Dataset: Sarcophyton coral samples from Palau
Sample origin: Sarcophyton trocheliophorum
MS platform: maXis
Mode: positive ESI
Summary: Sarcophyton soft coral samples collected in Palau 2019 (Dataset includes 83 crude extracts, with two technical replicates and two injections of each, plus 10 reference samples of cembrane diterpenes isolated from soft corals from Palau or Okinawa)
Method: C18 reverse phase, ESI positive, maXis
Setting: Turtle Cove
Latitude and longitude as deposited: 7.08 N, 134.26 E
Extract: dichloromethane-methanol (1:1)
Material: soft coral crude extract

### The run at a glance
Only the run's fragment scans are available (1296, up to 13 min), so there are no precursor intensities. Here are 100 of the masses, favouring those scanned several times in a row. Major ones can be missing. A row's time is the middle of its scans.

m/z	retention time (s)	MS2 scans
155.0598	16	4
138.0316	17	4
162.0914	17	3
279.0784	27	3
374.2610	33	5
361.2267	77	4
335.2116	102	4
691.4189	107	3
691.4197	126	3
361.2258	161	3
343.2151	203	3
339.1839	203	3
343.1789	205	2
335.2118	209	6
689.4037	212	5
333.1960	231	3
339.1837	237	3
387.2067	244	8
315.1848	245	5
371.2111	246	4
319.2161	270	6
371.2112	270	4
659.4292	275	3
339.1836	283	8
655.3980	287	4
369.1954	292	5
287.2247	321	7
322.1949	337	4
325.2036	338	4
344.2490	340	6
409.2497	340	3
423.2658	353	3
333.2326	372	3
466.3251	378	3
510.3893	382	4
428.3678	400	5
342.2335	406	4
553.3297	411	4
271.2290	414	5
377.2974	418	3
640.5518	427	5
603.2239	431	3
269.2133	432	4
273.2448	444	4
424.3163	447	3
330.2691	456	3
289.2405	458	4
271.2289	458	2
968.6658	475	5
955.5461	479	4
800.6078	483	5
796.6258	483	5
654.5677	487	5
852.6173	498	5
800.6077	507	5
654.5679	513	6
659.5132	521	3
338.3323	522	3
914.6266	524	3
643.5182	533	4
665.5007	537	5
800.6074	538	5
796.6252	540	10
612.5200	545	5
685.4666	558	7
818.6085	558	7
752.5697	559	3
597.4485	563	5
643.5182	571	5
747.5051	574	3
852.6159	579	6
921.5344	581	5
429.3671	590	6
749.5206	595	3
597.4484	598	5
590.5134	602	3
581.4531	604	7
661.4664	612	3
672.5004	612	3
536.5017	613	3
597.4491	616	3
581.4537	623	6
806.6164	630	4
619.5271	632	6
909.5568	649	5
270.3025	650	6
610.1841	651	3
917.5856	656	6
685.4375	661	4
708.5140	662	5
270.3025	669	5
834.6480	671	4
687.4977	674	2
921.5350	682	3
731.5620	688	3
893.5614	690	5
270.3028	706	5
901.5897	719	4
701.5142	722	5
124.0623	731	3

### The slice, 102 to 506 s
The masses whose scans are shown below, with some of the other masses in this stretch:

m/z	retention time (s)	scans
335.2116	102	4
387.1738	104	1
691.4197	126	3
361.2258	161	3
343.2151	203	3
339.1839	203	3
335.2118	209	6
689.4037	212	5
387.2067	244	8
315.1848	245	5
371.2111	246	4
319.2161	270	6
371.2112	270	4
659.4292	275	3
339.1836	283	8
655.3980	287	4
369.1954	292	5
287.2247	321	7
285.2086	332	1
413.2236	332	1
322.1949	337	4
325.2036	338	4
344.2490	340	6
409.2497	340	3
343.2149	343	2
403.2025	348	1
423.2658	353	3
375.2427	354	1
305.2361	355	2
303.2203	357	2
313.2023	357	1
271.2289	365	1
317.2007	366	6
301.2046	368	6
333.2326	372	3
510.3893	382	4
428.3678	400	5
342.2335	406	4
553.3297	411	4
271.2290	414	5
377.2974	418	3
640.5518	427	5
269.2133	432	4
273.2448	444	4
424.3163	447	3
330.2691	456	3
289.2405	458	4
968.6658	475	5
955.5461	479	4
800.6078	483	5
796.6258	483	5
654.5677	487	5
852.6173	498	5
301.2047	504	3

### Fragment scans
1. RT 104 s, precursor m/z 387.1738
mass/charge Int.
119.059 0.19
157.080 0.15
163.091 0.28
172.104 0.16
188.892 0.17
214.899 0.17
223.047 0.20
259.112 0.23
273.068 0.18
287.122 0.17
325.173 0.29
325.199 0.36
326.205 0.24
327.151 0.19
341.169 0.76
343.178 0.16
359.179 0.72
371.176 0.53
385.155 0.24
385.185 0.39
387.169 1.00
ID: Mass differences fit CO to 359.179, C2H4O2 to 327.151.

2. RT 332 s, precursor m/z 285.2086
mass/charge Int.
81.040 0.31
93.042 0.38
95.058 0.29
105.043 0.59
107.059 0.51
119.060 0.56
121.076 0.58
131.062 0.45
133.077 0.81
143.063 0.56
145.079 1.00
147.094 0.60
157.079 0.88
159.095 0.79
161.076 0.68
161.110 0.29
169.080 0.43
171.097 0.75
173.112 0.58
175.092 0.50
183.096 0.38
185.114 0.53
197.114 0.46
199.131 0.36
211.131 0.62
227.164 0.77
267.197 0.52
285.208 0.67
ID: Mass differences fit H2O to 267.197. Small ions: 121.076 C7H9N2+, 119.060 C7H7N2+.

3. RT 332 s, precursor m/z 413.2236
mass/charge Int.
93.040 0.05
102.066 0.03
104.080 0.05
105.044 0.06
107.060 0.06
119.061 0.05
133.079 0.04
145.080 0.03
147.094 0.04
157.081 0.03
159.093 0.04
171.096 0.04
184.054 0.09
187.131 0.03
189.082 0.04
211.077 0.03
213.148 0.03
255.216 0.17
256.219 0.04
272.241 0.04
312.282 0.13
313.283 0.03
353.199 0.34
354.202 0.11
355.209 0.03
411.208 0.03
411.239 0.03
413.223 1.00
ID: Small ions: 119.061 C7H7N2+, 105.044 C6H5N2+, 102.066 C3H8N3O+.

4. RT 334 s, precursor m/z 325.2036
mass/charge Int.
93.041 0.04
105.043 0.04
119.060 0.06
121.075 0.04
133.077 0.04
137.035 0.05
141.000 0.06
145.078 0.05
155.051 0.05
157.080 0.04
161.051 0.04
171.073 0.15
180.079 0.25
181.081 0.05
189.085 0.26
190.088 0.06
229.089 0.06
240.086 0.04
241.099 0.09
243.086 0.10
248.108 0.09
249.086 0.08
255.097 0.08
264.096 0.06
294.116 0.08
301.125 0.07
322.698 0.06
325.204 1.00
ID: Small ions: 119.060 C7H7N2+.

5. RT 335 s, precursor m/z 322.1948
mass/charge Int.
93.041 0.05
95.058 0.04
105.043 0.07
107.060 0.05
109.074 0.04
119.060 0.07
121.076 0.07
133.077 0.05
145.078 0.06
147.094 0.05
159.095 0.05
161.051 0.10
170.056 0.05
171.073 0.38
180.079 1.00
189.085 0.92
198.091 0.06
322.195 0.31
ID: Small ions: 121.076 C7H9N2+, 119.060 C7H7N2+.

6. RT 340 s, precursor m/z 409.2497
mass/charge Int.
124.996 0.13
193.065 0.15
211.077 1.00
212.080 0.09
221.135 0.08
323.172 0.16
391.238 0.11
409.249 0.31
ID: Ion formula probably C25H33N2O3+.

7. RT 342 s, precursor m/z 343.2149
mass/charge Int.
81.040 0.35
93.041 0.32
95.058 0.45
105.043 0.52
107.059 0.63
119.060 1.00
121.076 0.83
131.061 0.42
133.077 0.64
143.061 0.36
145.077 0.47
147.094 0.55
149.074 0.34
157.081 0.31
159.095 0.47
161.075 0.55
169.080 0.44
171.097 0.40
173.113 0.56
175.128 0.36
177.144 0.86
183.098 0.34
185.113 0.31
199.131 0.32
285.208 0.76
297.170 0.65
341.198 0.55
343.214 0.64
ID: Small ions: 121.076 C7H9N2+, 119.060 C7H7N2+.

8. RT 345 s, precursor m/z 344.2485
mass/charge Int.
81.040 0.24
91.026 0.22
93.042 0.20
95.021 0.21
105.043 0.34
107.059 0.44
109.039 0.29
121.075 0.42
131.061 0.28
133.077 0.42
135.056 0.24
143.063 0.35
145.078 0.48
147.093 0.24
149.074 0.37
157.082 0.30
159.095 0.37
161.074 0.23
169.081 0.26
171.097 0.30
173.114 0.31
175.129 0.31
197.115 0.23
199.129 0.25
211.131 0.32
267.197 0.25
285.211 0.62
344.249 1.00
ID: Small ions: 131.061 C8H7N2+, 121.075 C7H9N2+.

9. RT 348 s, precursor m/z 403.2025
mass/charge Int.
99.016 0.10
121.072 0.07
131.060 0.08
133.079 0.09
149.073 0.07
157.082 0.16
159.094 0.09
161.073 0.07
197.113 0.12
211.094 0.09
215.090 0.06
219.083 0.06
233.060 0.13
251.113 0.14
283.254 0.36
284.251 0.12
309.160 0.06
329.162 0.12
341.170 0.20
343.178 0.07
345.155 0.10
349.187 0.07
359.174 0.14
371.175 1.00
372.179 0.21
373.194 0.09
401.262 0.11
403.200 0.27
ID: Ion formula probably C25H27N2O3+.

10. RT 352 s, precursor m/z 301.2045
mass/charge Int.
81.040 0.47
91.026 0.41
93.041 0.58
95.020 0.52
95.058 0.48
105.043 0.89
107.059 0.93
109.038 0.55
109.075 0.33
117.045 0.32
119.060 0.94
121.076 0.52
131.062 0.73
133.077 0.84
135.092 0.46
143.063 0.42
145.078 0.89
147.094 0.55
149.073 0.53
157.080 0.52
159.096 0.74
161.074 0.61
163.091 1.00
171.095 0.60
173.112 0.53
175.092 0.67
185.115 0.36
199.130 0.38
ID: Unknown.

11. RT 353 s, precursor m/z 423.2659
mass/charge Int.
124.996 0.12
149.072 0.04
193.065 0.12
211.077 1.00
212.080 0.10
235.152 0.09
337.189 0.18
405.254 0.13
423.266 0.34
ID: Ion formula probably C26H35N2O3+. This scan alone may not settle the call.

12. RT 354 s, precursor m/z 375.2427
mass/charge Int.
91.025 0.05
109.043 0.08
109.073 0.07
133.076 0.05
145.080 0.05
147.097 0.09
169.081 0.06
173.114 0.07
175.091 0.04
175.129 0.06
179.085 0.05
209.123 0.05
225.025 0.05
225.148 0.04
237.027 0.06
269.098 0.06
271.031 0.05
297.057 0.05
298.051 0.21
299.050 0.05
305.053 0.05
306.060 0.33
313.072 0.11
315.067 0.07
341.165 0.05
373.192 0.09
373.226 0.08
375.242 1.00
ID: No annotation.

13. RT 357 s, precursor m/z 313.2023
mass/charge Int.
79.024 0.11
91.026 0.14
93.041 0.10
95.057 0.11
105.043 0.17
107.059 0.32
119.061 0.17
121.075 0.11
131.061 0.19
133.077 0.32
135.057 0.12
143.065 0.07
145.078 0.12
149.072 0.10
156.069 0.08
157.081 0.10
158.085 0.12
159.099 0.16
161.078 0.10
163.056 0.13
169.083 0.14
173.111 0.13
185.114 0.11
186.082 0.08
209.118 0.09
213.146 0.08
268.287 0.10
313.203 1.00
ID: Small ions: 131.061 C8H7N2+, 119.061 C7H7N2+.

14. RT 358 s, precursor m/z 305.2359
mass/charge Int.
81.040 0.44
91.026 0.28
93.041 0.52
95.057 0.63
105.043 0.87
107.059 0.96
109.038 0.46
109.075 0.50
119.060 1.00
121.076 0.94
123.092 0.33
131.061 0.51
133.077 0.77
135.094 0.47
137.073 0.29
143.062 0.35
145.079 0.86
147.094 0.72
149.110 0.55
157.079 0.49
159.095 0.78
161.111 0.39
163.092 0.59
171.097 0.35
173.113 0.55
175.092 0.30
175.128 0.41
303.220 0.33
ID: Not annotated.

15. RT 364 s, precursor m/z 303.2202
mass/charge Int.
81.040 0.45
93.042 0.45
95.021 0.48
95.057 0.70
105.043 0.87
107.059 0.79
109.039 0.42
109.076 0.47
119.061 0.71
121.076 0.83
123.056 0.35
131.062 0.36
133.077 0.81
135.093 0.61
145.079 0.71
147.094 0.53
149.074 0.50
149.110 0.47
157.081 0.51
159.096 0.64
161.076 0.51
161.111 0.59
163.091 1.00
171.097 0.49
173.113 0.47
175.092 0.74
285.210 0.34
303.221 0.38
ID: Mass differences fit H2O to 285.210. Small ions: 121.076 C7H9N2+.

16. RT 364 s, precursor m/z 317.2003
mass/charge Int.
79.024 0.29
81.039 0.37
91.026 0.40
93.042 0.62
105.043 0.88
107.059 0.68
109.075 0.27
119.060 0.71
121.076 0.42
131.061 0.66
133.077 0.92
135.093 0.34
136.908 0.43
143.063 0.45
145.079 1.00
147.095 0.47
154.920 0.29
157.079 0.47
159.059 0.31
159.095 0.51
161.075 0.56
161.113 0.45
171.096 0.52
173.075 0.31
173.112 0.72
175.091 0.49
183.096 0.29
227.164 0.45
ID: Small ions: 121.076 C7H9N2+, 119.060 C7H7N2+.

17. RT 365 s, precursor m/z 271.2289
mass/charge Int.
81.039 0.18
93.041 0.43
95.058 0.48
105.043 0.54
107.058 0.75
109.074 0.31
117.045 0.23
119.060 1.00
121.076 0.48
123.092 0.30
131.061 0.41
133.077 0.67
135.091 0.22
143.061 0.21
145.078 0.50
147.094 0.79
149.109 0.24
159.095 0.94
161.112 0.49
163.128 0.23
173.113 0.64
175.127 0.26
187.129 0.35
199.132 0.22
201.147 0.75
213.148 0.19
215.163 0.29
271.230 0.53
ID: No confident match or formula.

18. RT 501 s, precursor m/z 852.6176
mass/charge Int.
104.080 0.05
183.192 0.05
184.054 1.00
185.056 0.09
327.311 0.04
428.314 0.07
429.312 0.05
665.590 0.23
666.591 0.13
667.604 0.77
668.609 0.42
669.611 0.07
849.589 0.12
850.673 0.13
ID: Ion formula probably C48H87NO9P+.

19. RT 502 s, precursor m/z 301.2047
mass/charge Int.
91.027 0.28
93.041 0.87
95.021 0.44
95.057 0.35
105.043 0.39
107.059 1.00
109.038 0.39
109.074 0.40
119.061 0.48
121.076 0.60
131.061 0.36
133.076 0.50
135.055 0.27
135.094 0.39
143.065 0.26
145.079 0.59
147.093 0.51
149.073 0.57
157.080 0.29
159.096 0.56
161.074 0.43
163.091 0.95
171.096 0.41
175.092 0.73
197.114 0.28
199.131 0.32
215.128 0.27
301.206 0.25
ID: Unassigned.

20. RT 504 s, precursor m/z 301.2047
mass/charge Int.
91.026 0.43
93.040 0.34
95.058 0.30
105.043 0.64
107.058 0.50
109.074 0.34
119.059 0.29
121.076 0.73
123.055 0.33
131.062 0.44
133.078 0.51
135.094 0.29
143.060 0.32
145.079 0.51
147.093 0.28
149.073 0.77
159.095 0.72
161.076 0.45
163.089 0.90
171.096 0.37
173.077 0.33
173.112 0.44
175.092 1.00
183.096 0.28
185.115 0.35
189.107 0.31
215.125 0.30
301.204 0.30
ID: Unassigned.

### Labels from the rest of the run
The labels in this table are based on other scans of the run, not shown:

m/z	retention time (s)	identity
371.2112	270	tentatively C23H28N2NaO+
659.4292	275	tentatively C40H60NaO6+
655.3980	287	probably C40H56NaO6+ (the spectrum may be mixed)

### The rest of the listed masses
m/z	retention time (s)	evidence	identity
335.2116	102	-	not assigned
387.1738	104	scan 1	not assigned
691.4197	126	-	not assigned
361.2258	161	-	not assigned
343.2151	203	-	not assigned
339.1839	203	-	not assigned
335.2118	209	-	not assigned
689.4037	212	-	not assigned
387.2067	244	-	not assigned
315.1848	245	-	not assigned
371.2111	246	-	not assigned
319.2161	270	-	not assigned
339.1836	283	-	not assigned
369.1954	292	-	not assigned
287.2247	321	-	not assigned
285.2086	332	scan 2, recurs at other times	not assigned (perhaps background, or a peak's tail)
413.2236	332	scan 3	not assigned
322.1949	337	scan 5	not assigned
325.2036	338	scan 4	not assigned
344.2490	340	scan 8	not assigned
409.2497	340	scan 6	tentatively C25H33N2O3+
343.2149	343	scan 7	not assigned
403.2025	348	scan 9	tentatively C25H27N2O3+
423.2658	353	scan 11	tentatively C26H35N2O3+
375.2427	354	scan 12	not assigned
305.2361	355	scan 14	not assigned
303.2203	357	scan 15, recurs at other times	not assigned (perhaps background, or a peak's tail)
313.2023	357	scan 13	not assigned
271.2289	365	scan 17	not assigned
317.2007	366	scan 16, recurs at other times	not assigned (perhaps background, or a peak's tail)
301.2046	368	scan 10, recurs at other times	not assigned (perhaps background, or a peak's tail)
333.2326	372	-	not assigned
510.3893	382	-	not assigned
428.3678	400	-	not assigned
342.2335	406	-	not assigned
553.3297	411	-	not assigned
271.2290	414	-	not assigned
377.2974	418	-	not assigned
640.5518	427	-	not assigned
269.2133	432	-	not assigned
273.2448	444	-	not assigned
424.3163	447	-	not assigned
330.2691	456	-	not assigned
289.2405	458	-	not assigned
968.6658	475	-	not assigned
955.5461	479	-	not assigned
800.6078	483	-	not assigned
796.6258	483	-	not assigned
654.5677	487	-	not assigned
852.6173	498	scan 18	tentatively C48H87NO9P+
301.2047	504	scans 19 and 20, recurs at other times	not assigned (perhaps background, or a peak's tail)